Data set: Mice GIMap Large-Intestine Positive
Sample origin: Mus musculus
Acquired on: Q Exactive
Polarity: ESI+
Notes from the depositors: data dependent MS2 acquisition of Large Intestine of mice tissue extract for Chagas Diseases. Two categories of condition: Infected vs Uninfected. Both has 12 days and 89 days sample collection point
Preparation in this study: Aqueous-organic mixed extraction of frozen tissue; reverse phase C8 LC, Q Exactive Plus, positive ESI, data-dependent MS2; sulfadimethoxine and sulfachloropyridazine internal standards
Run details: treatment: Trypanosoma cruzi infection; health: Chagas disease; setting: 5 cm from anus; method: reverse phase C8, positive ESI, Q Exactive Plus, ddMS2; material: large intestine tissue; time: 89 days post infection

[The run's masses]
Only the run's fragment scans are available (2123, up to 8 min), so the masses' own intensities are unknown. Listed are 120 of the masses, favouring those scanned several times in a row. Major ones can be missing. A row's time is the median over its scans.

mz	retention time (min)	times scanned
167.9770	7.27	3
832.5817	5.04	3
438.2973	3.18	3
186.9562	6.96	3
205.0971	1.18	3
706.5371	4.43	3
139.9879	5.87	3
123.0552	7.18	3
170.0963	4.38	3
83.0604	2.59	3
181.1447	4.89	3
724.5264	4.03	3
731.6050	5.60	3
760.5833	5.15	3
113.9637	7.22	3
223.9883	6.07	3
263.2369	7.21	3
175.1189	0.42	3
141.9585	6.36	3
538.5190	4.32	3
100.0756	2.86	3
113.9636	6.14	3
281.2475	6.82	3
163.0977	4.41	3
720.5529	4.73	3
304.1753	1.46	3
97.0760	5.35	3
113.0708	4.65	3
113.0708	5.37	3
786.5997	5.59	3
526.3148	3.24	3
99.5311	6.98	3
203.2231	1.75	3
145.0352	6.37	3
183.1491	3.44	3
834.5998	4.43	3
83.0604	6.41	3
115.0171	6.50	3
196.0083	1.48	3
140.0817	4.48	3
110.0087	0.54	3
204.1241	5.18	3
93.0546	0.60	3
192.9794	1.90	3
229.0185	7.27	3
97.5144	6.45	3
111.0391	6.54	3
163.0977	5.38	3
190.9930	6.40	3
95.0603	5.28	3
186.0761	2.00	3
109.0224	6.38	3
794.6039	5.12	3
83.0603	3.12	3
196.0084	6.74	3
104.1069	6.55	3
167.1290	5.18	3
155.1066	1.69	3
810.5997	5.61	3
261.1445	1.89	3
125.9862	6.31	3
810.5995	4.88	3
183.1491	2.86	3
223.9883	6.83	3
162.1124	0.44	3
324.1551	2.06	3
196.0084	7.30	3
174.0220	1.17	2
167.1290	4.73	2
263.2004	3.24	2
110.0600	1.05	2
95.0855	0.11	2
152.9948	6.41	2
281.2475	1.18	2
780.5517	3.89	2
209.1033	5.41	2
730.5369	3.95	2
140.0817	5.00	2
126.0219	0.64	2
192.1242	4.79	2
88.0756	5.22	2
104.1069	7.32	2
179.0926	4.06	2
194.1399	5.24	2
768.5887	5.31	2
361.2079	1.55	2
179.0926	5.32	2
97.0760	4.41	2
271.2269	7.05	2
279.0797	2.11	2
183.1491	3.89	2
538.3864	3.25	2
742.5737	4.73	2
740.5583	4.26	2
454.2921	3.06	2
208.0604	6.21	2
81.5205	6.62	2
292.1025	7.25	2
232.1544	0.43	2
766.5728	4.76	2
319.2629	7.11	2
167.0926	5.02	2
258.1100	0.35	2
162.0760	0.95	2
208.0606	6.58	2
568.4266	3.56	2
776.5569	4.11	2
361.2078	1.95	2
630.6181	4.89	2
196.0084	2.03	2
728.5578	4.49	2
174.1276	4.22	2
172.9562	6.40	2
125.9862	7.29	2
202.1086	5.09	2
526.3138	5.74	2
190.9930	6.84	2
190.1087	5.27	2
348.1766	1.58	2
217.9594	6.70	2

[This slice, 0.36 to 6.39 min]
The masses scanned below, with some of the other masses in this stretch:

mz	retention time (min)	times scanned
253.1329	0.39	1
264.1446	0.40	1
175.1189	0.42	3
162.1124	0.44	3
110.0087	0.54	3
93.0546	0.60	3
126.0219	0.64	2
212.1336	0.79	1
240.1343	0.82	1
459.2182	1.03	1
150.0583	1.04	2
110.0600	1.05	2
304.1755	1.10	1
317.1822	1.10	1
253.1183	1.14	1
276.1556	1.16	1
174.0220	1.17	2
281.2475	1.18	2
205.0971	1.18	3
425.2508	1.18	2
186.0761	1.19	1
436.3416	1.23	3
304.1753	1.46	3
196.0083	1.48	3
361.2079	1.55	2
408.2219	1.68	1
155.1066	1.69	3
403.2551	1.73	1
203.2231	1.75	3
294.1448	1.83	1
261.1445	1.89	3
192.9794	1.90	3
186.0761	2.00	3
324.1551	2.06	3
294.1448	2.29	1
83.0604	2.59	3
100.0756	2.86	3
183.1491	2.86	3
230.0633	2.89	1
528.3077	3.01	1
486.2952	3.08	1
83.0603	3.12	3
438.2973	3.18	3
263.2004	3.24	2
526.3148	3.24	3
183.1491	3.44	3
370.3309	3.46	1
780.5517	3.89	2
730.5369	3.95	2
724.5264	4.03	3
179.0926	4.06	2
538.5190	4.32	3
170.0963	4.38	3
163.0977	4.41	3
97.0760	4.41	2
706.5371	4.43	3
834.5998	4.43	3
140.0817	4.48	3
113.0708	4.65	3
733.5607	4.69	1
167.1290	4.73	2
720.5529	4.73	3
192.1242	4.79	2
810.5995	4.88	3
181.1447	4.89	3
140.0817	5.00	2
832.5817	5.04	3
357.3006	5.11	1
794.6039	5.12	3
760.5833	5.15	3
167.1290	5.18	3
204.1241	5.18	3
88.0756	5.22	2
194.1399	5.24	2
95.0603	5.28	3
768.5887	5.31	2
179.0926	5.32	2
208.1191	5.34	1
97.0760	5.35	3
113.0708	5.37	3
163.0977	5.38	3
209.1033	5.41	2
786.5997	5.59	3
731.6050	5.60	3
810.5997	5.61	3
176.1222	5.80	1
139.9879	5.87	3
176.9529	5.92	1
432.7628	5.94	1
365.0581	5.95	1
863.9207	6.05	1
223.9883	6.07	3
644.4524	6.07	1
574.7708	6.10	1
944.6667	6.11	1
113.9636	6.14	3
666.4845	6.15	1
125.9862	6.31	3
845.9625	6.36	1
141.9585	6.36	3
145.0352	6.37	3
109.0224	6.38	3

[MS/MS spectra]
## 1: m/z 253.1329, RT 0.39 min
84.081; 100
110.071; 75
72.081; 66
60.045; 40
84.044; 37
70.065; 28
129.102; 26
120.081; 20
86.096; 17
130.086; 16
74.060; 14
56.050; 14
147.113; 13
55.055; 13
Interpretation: By mass alone: 147.113 C6H15N2O2+, 130.086 C6H12NO2+, 129.102 C6H13N2O+, 120.081 C8H10N+, 86.096 C5H12N+, 84.081 C5H10N+, 84.044 C4H6NO+, 74.060 C3H8NO+, 72.081 C4H10N+, 70.065 C4H8N+, 60.045 C2H6NO+, 56.050 C3H6N+, 55.055 C4H7+. Commonly read as 120.081 (phenylalanine immonium), 86.096 (leucine or isoleucine immonium), 84.081 (lysine or pipecolate immonium), though other structures fit. No confident formula. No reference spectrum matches.

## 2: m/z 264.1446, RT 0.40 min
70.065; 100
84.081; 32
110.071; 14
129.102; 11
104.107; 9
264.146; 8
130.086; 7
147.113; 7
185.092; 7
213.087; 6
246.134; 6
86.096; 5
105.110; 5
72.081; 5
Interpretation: Ion formula probably C11H22NO6+. This scan alone may not settle the call. Estimated probability 0.74.
Fragment ions:
- 264.146 = C11H22NO6+ precursor
- 246.134 = C11H20NO5+ (loss of H2O)
- 130.086 = C6H12NO2+
- 104.107 = C5H14NO+
- 86.096 = C5H12N+
- 84.081 = C5H10N+
- 72.081 = C4H10N+
- 70.065 = C4H8N+

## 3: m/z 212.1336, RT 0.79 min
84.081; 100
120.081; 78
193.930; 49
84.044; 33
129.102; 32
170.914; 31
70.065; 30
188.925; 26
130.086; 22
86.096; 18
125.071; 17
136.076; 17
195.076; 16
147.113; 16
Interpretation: No confident formula. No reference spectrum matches.

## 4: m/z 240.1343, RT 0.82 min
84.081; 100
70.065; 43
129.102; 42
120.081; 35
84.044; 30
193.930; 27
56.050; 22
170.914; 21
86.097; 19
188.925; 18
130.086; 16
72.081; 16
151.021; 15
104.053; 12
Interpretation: Ion formula probably C11H18N3O3+. Estimated probability 0.54.
Fragment ions:
- 130.086 = C6H12NO2+
- 129.102 = C6H13N2O+
- 120.081 = C8H10N+
- 86.097 = C5H12N+
- 84.081 = C5H10N+
- 84.044 = C4H6NO+
- 72.081 = C4H10N+
- 70.065 = C4H8N+
- 56.050 = C3H6N+

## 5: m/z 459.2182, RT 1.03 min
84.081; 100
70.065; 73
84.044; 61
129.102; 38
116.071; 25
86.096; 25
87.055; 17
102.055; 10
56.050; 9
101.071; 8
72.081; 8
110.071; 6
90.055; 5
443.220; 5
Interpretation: By mass alone: 129.102 C6H13N2O+, 116.071 C5H10NO2+, 110.071 C5H8N3+, 102.055 C4H8NO2+, 101.071 C4H9N2O+, 90.055 C3H8NO2+, 87.055 C3H7N2O+, 86.096 C5H12N+, 84.081 C5H10N+, 84.044 C4H6NO+, 72.081 C4H10N+, 70.065 C4H8N+, 56.050 C3H6N+. Commonly read as 86.096 (leucine or isoleucine immonium), 84.081 (lysine or pipecolate immonium), 84.044 (glutamate or glutamine fragment), though other structures fit. Tentative formulas, best first: C17H35N2O12+, score 0.48. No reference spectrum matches.

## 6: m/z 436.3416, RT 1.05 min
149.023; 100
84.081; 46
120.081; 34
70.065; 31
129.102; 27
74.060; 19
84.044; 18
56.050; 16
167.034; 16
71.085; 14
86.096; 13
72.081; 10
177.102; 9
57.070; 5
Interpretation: The ion is C26H46NO4+. Estimated probability 0.99.
Fragment ions:
- 167.034 = C8H7O4+
- 149.023 = C8H5O3+
- 71.085 = C5H11+
- 57.070 = C4H9+

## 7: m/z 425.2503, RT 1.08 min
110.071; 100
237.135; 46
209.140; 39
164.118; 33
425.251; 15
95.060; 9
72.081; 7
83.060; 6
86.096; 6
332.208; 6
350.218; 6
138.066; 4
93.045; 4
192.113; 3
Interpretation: C19H33N6O5+; most likely C19H32N6O5 as [M+H]+. No structure assigned. Estimated probability 1.00.
Fragment ions:
- 425.251 = C19H33N6O5+ precursor
- 350.218 = C17H28N5O3+ (loss of C2H5NO2)
- 332.208 = C17H26N5O2+ (loss of C2H7NO3)
- 237.135 = C11H17N4O2+
- 209.140 = C10H17N4O+
- 164.118 = C9H14N3+
- 138.066 = C6H8N3O+
- 110.071 = C5H8N3+
- 95.060 = C5H7N2+
- 93.045 = C5H5N2+
- 86.096 = C5H12N+
- 83.060 = C4H7N2+
- 72.081 = C4H10N+
Structure candidates for C19H32N6O5 [M+H]+, most likely first:
- CC(C)CC(NC(=O)C(NC(=O)C(N)Cc1cnc[nH]1)C(C)C)C(=O)NCC(=O)O (in silico) (14%)
- CCC(C)C(NC(=O)C(NC(=O)C(N)Cc1cnc[nH]1)C(C)C)C(=O)NCC(=O)O (in silico) (5%)
- something else (81%)

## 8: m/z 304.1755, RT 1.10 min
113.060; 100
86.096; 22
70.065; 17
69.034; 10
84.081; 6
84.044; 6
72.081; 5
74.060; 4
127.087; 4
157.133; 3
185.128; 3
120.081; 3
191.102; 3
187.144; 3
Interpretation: The ion is C14H26NO6+. Estimated probability 0.97.
Fragment ions:
- 113.060 = C6H9O2+
- 69.034 = C4H5O+

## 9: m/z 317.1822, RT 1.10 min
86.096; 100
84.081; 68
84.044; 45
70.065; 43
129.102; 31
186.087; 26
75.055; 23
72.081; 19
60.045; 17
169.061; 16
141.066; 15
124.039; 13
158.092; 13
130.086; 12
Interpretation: C13H25N4O5+; most likely C13H24N4O5 as [M+H]+. No structure assigned. Estimated probability 0.99.
Fragment ions:
- 186.087 = C7H12N3O3+
- 169.061 = C7H9N2O3+
- 158.092 = C6H12N3O2+
- 141.066 = C6H9N2O2+
- 130.086 = C6H12NO2+
- 129.102 = C6H13N2O+
- 124.039 = C6H6NO2+
- 86.096 = C5H12N+
- 84.081 = C5H10N+
- 84.044 = C4H6NO+
- 75.055 = C2H7N2O+
- 72.081 = C4H10N+
- 70.065 = C4H8N+
- 60.045 = C2H6NO+
Structure candidates for C13H24N4O5 [M+H]+, most likely first:
- Gln-Gly-Ile, CCC(C)C(NC(=O)CNC(=O)C(N)CCC(N)=O)C(=O)O (9%)
- Gln-Gly-Leu, CC(C)CC(NC(=O)CNC(=O)C(N)CCC(N)=O)C(=O)O (5%)
- something else (86%)

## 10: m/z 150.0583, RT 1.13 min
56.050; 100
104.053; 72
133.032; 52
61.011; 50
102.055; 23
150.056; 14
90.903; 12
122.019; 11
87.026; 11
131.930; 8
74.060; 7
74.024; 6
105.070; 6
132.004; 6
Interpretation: Methionine, C5H11NO2S, [M+H]+, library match (level 2). SMILES CSCCC(N)C(=O)O.
Fragment ions:
- 133.032 = C5H9O2S+ (loss of NH3)
- 104.053 = C4H10NS+ (loss of CH2O2)
- 102.055 = C4H8NO2+ (loss of CH4S)
- 87.026 = C4H7S+ (loss of CH5NO2)
- 74.060 = C3H8NO+ (loss of C2H4OS)
- 74.024 = C2H4NO2+ (loss of C3H8S)
- 61.011 = C2H5S+ (loss of C3H7NO2)
- 56.050 = C3H6N+ (loss of C2H6O2S)

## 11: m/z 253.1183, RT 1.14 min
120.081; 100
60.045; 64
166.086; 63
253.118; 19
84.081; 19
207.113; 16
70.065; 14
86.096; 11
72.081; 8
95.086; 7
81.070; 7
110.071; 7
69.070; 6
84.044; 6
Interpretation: Level 3: C12H16N2O4 | [M+H]+ | Ser-phe or isomer | c1ccccc1CC(NC(=O)C(N)CO)C(=O)O.
Fragment ions:
- 253.118 = C12H17N2O4+ precursor
- 207.113 = C11H15N2O2+ (loss of CH2O2)
- 166.086 = C9H12NO2+ (loss of C3H5NO2)
- 120.081 = C8H10N+
- 95.086 = C7H11+
- 86.096 = C5H12N+
- 84.081 = C5H10N+
- 84.044 = C4H6NO+
- 81.070 = C6H9+
- 72.081 = C4H10N+
- 70.065 = C4H8N+
- 69.070 = C5H9+
- 60.045 = C2H6NO+

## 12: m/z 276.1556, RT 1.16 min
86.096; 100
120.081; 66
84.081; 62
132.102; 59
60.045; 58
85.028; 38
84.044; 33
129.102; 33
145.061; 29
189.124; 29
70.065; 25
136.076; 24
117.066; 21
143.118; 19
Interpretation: C11H22N3O5+; most likely C11H21N3O5 as [M+H]+. No structure assigned. Estimated probability 0.99.
Fragment ions:
- 189.124 = C8H17N2O3+ (loss of C3H5NO2)
- 145.061 = C5H9N2O3+
- 143.118 = C7H15N2O+
- 136.076 = C8H10NO+
- 132.102 = C6H14NO2+
- 129.102 = C6H13N2O+
- 120.081 = C8H10N+
- 117.066 = C4H9N2O2+
- 86.096 = C5H12N+
- 85.028 = C4H5O2+
- 84.081 = C5H10N+
- 84.044 = C4H6NO+
- 70.065 = C4H8N+
- 60.045 = C2H6NO+
Structure candidates for C11H21N3O5 [M+H]+, most likely first:
- Ser-Gly-Ile, CCC(C)C(NC(=O)CNC(=O)C(N)CO)C(=O)O (16%)
- something else (84%)

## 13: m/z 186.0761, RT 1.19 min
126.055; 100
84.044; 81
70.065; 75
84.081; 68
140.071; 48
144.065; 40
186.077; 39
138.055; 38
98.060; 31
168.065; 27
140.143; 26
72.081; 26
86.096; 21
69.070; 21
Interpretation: The ion is C8H12NO4+. Estimated probability 1.00.
Fragment ions:
- 186.077 = C8H12NO4+ precursor
- 168.065 = C8H10NO3+ (loss of H2O)
- 144.065 = C6H10NO3+ (loss of C2H2O)
- 140.071 = C7H10NO2+ (loss of CH2O2)
- 138.055 = C7H8NO2+ (loss of CH4O2)
- 126.055 = C6H8NO2+ (loss of C2H4O2)
- 98.060 = C5H8NO+ (loss of C3H4O3)
- 86.096 = C5H12N+ (loss of C3O4)
- 84.081 = C5H10N+
- 84.044 = C4H6NO+
- 72.081 = C4H10N+
- 70.065 = C4H8N+
- 69.070 = C5H9+
Structure candidates, most likely first:
- N2-Acetyl-aminoadipate, CC(=O)NC(CCCC(=O)O)C(=O)O as [M+H-H2O]+ (6%)
- 2-Acetamidoglucal, CC(=O)NC1=COC(CO)C(O)C1O as [M+H-H2O]+ (4%)
- CC(=O)NC1C2OCC(O2)C(O)C1O as [M+H-H2O]+ (4%)
- N-(3,8,9-trioxatricyclo[4.2.1.02,4]nonan-5-yl)acetamide, CC(=O)NC1C2COC(O2)C2OC12 as [M+H]+ (3%)
- something else (83%)

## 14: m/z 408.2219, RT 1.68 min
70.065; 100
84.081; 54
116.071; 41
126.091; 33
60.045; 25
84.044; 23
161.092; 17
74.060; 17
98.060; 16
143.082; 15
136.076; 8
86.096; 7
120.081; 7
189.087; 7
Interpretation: By mass alone: 161.092 C6H13N2O3+, 143.082 C6H11N2O2+, 136.076 C8H10NO+, 126.091 C7H12NO+, 120.081 C8H10N+, 116.071 C5H10NO2+, 98.060 C5H8NO+, 86.096 C5H12N+, 84.081 C5H10N+, 84.044 C4H6NO+, 74.060 C3H8NO+, 70.065 C4H8N+, 60.045 C2H6NO+. Commonly read as 84.081 (lysine or pipecolate immonium), 84.044 (glutamate or glutamine fragment), 70.065 (proline immonium), though other structures fit. No confident formula. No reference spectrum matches.

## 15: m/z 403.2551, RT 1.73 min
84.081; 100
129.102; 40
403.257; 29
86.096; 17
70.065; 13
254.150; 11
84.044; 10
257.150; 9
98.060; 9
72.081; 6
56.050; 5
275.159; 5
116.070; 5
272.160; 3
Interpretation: Ion formula probably C18H35N4O6+. This spectrum alone may not be enough to confirm it. Estimated probability 0.54.
Fragment ions:
- 403.257 = C18H35N4O6+ precursor
- 257.150 = C12H21N2O4+
- 254.150 = C12H20N3O3+
- 129.102 = C6H13N2O+
- 116.070 = C5H10NO2+
- 98.060 = C5H8NO+
- 86.096 = C5H12N+
- 84.081 = C5H10N+
- 84.044 = C4H6NO+
- 72.081 = C4H10N+
- 70.065 = C4H8N+
- 56.050 = C3H6N+

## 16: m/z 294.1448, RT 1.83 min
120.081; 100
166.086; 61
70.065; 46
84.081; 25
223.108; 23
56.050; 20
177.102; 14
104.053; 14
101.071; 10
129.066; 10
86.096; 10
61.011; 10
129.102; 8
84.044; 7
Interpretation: Likely Ala-Gly-Phe, CC(N)C(=O)NCC(=O)NC(Cc1ccccc1)C(=O)O or a close isomer (C14H19N3O4, [M+H]+). Estimated probability 0.73.
Fragment ions:
- 223.108 = C11H15N2O3+ (loss of C3H5NO)
- 177.102 = C10H13N2O+
- 166.086 = C9H12NO2+
- 129.102 = C6H13N2O+
- 129.066 = C5H9N2O2+
- 120.081 = C8H10N+
- 101.071 = C4H9N2O+
- 86.096 = C5H12N+
- 84.081 = C5H10N+
- 84.044 = C4H6NO+
- 70.065 = C4H8N+
- 56.050 = C3H6N+

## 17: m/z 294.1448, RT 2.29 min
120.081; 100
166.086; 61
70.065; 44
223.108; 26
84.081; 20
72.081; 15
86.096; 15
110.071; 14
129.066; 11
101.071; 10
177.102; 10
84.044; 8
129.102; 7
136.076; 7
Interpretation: Likely Ala-Gly-Phe, CC(N)C(=O)NCC(=O)NC(Cc1ccccc1)C(=O)O or a close isomer (C14H19N3O4, [M+H]+). Estimated probability 0.73.
Fragment ions:
- 223.108 = C11H15N2O3+ (loss of C3H5NO)
- 177.102 = C10H13N2O+
- 166.086 = C9H12NO2+
- 136.076 = C8H10NO+
- 129.102 = C6H13N2O+
- 129.066 = C5H9N2O2+
- 120.081 = C8H10N+
- 110.071 = C5H8N3+
- 101.071 = C4H9N2O+
- 86.096 = C5H12N+
- 84.081 = C5H10N+
- 84.044 = C4H6NO+
- 72.081 = C4H10N+
- 70.065 = C4H8N+

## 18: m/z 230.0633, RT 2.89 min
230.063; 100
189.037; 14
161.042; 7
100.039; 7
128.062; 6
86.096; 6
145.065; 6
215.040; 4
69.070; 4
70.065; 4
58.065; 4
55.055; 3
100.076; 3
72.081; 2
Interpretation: The ion is C13H12NOS+. This scan alone may not settle the call.

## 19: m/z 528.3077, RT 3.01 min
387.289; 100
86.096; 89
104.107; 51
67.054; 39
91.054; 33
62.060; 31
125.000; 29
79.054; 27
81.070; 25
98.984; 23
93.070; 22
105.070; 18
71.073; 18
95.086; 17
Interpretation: Ion formula probably C25H48NNaO7P+. Another ion of the same compound would help confirm this. Estimated probability 0.86.
Fragment ions:
- 105.070 = C8H9+
- 104.107 = C5H14NO+
- 95.086 = C7H11+
- 93.070 = C7H9+
- 91.054 = C7H7+
- 86.096 = C5H12N+
- 81.070 = C6H9+
- 79.054 = C6H7+
- 67.054 = C5H7+
- 62.060 = C2H8NO+

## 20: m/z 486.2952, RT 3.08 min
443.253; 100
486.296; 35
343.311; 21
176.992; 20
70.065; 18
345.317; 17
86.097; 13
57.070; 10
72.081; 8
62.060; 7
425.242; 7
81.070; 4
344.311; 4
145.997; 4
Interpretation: Tentatively the lipid LPE O-18:2 (C23H46NO6P, [M+Na]+). Estimated probability 0.59.
Fragment ions:
- 486.296 = C23H46NNaO6P+ precursor
- 443.253 = C21H41NaO6P+ (loss of C2H5N)
- 425.242 = C21H39NaO5P+ (loss of C2H7NO)
- 176.992 = C3H7NaO5P+
- 86.097 = C5H12N+
- 81.070 = C6H9+
- 72.081 = C4H10N+
- 70.065 = C4H8N+
- 62.060 = C2H8NO+
- 57.070 = C4H9+

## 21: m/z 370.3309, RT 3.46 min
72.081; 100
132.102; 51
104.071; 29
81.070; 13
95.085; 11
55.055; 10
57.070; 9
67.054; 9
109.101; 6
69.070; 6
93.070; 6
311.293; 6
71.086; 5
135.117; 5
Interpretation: Tentatively 2-(heptadecanoylamino)pentanoic acid, CCCCCCCCCCCCCCCCC(=O)NC(CCC)C(=O)O or a related isomer (C22H43NO3, [M+H]+). Estimated probability 0.52.
Fragment ions:
- 135.117 = C10H15+
- 132.102 = C6H14NO2+
- 109.101 = C8H13+
- 104.071 = C4H10NO2+
- 95.085 = C7H11+
- 93.070 = C7H9+
- 81.070 = C6H9+
- 72.081 = C4H10N+
- 71.086 = C5H11+
- 69.070 = C5H9+
- 67.054 = C5H7+
- 57.070 = C4H9+
- 55.055 = C4H7+
Structure candidates for C22H43NO3 [M+H]+, most likely first:
- 2-(heptadecanoylamino)pentanoic acid, CCCCCCCCCCCCCCCCC(=O)NC(CCC)C(=O)O (10%)
- something else (90%)

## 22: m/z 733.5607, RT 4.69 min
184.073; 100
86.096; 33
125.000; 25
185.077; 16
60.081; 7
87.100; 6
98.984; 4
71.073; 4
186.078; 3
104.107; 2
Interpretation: By mass alone: 86.096 C5H12N+, 60.081 C3H10N+. No confident formula. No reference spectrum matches.

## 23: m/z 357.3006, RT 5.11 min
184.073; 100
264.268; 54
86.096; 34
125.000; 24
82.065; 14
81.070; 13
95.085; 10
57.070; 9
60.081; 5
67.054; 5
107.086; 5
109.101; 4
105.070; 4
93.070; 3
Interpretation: By mass alone: 95.085 C7H11+, 86.096 C5H12N+, 82.065 C5H8N+, 81.070 C6H9+, 57.070 C4H9+. No confident formula. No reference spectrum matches.

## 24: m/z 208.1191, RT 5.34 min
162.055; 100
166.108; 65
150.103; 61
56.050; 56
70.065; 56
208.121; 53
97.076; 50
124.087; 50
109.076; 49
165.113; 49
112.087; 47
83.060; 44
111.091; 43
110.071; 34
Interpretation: The ion is C9H14N5O+. Another ion of the same compound would help confirm this. Estimated probability 0.90.
Fragment ions:
- 208.121 = C9H14N5O+ precursor
- 166.108 = C7H12N5+ (loss of C2H2O)
- 165.113 = C8H13N4+ (loss of HNCO)
- 150.103 = C8H12N3+ (loss of CH2N2O)
- 124.087 = C6H10N3+ (loss of C3H4N2O)
- 112.087 = C5H10N3+ (loss of C4H4N2O)
- 111.091 = C6H11N2+ (loss of C3H3N3O)
- 110.071 = C5H8N3+ (loss of C4H6N2O)
- 109.076 = C6H9N2+ (loss of C3H5N3O)
- 97.076 = C5H9N2+
- 83.060 = C4H7N2+
- 70.065 = C4H8N+
- 56.050 = C3H6N+

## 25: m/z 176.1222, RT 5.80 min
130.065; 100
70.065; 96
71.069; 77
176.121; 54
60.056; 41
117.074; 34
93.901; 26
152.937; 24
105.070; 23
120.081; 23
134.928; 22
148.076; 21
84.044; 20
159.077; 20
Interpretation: The ion is C6H15N4O2+. What was isolated is the M+1 isotope of that ion.

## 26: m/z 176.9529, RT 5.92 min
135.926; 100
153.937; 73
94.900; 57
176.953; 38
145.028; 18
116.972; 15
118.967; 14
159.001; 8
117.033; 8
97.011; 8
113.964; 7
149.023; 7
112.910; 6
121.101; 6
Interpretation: No confident formula. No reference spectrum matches.

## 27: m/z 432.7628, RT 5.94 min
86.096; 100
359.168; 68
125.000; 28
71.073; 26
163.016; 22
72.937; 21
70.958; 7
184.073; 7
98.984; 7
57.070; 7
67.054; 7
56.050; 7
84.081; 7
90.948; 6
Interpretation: By mass alone: 86.096 C5H12N+, 84.081 C5H10N+, 67.054 C5H7+, 57.070 C4H9+, 56.050 C3H6N+. No confident formula. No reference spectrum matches.

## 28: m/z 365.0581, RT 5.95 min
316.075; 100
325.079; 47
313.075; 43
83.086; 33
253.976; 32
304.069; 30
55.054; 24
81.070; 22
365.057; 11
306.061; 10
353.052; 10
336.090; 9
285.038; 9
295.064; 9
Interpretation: By mass alone: 83.086 C6H11+, 81.070 C6H9+, 55.054 C4H7+. No confident formula. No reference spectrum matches.

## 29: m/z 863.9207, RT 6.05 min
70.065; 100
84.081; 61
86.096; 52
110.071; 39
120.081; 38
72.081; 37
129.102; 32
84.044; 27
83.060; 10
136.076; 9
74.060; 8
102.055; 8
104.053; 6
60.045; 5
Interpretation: By mass alone: 136.076 C8H10NO+, 129.102 C6H13N2O+, 120.081 C8H10N+, 110.071 C5H8N3+, 102.055 C4H8NO2+, 86.096 C5H12N+, 84.081 C5H10N+, 84.044 C4H6NO+, 83.060 C4H7N2+, 74.060 C3H8NO+, 72.081 C4H10N+, 70.065 C4H8N+, 60.045 C2H6NO+. Commonly read as 120.081 (phenylalanine immonium), 110.071 (histidine immonium), 86.096 (leucine or isoleucine immonium), though other structures fit. No confident formula. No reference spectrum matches.

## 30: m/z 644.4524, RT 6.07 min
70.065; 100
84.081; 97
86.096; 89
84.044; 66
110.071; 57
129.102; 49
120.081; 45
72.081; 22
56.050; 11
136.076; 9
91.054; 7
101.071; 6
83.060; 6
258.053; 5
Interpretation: By mass alone: 136.076 C8H10NO+, 129.102 C6H13N2O+, 120.081 C8H10N+, 110.071 C5H8N3+, 101.071 C4H9N2O+, 91.054 C7H7+, 86.096 C5H12N+, 84.081 C5H10N+, 84.044 C4H6NO+, 83.060 C4H7N2+, 72.081 C4H10N+, 70.065 C4H8N+, 56.050 C3H6N+. Commonly read as 120.081 (phenylalanine immonium), 110.071 (histidine immonium), 86.096 (leucine or isoleucine immonium), though other structures fit. No confident formula. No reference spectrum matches.

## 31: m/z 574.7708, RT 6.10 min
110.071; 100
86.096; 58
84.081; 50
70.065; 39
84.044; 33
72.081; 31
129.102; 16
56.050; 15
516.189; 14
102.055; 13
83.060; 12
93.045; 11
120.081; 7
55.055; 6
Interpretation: By mass alone: 129.102 C6H13N2O+, 120.081 C8H10N+, 110.071 C5H8N3+, 102.055 C4H8NO2+, 93.045 C5H5N2+, 86.096 C5H12N+, 84.081 C5H10N+, 84.044 C4H6NO+, 83.060 C4H7N2+, 72.081 C4H10N+, 70.065 C4H8N+, 56.050 C3H6N+, 55.055 C4H7+. Commonly read as 110.071 (histidine immonium), 86.096 (leucine or isoleucine immonium), 84.081 (lysine or pipecolate immonium), though other structures fit. No confident formula. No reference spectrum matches.

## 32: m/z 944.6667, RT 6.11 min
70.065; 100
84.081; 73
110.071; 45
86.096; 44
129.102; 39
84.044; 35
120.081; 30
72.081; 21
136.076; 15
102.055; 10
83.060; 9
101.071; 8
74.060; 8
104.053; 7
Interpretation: By mass alone: 136.076 C8H10NO+, 129.102 C6H13N2O+, 120.081 C8H10N+, 110.071 C5H8N3+, 102.055 C4H8NO2+, 101.071 C4H9N2O+, 86.096 C5H12N+, 84.081 C5H10N+, 84.044 C4H6NO+, 83.060 C4H7N2+, 74.060 C3H8NO+, 72.081 C4H10N+, 70.065 C4H8N+. Commonly read as 136.076 (tyrosine immonium), 120.081 (phenylalanine immonium), 110.071 (histidine immonium), though other structures fit. No confident formula. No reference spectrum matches.

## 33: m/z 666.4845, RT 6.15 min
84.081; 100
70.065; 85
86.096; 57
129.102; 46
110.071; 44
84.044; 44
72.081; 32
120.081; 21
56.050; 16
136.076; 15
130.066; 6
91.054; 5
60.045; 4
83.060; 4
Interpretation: By mass alone: 136.076 C8H10NO+, 130.066 C9H8N+, 129.102 C6H13N2O+, 120.081 C8H10N+, 110.071 C5H8N3+, 86.096 C5H12N+, 84.081 C5H10N+, 84.044 C4H6NO+, 72.081 C4H10N+, 70.065 C4H8N+, 56.050 C3H6N+. Commonly read as 136.076 (tyrosine immonium), 120.081 (phenylalanine immonium), 110.071 (histidine immonium), though other structures fit. No confident formula. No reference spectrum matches.

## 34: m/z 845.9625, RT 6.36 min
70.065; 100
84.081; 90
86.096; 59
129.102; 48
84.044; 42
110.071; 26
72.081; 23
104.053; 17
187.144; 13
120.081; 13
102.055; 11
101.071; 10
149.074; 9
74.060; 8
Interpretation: By mass alone: 129.102 C6H13N2O+, 120.081 C8H10N+, 110.071 C5H8N3+, 102.055 C4H8NO2+, 101.071 C4H9N2O+, 86.096 C5H12N+, 84.081 C5H10N+, 84.044 C4H6NO+, 74.060 C3H8NO+, 72.081 C4H10N+, 70.065 C4H8N+. Commonly read as 110.071 (histidine immonium), 86.096 (leucine or isoleucine immonium), 84.081 (lysine or pipecolate immonium), though other structures fit. No confident formula. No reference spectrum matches.

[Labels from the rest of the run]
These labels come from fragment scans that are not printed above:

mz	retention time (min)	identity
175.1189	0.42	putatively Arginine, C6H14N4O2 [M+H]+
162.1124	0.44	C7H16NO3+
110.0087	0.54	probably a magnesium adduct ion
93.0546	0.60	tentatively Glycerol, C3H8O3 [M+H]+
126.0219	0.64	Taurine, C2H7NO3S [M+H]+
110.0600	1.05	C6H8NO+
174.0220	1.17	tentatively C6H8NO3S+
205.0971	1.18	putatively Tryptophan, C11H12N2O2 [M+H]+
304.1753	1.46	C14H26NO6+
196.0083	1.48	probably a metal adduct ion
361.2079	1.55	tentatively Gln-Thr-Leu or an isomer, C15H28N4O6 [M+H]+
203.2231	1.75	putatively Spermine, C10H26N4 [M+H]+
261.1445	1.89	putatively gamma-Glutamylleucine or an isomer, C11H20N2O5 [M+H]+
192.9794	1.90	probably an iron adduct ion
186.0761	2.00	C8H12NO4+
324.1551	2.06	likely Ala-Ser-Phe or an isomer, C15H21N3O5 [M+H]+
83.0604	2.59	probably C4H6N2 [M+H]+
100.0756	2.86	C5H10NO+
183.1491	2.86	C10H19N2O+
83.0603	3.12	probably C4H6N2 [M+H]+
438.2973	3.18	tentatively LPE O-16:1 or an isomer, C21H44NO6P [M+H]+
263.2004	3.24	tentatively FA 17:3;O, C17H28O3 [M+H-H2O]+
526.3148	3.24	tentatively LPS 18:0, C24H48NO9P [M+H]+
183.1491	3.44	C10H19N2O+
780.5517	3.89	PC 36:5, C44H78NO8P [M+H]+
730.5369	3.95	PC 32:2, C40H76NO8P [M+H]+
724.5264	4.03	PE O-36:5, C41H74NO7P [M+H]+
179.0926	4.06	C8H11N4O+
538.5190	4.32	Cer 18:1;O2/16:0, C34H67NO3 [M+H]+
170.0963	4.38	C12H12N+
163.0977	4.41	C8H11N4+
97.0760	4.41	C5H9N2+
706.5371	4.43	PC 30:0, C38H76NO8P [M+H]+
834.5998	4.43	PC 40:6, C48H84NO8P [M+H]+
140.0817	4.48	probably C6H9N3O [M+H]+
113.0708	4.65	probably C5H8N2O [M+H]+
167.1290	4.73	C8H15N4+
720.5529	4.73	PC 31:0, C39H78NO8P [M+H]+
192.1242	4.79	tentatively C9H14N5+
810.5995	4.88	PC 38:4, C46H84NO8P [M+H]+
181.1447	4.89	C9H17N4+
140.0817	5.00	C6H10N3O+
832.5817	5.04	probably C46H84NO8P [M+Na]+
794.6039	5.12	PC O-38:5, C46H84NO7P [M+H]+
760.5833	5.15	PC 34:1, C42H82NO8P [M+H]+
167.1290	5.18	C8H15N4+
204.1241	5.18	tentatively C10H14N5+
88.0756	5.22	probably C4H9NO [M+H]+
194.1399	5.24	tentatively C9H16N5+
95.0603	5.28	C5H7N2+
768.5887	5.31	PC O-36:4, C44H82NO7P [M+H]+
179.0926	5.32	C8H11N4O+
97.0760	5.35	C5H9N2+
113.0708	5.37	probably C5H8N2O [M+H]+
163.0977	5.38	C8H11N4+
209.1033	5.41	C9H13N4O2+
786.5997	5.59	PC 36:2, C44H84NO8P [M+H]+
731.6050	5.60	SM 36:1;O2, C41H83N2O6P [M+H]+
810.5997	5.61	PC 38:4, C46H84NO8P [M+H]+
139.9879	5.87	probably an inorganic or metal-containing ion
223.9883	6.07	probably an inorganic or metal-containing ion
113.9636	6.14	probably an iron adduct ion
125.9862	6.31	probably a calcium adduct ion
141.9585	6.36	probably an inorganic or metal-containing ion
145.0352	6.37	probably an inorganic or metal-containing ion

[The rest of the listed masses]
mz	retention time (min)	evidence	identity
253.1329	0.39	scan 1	no label
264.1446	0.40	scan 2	tentatively C11H22NO6+
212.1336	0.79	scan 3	no label
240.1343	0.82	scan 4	tentatively C11H18N3O3+
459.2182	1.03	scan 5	no label
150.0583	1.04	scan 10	putatively Methionine, C5H11NO2S [M+H]+
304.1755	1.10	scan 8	C14H26NO6+
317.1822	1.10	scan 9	probably C13H24N4O5 [M+H]+
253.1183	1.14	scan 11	tentatively Ser-phe or an isomer, C12H16N2O4 [M+H]+
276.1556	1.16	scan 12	probably C11H21N3O5 [M+H]+
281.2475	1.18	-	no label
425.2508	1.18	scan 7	probably C19H32N6O5 [M+H]+
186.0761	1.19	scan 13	C8H12NO4+
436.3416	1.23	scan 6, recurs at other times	C26H46NO4+ (perhaps background, or a peak's tail)
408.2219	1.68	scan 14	no label
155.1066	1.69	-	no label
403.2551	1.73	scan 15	tentatively C18H35N4O6+
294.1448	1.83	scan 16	likely Ala-Gly-Phe or an isomer, C14H19N3O4 [M+H]+
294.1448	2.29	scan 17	likely Ala-Gly-Phe or an isomer, C14H19N3O4 [M+H]+
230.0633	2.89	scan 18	probably C13H12NOS+
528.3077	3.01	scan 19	tentatively C25H48NNaO7P+
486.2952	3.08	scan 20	tentatively LPE O-18:2, C23H46NO6P [M+Na]+
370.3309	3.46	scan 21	tentatively 2-(heptadecanoylamino)pentanoic acid or an isomer, C22H43NO3 [M+H]+
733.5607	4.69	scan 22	no label
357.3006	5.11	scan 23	no label
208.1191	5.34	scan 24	probably C9H14N5O+
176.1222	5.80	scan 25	perhaps an isotope peak of C6H15N4O2+
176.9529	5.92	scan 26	no label
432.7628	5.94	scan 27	no label
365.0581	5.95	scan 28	no label
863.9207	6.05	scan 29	no label
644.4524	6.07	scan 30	no label
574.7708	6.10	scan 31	no label
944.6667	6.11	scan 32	no label
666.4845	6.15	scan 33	no label
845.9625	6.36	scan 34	no label
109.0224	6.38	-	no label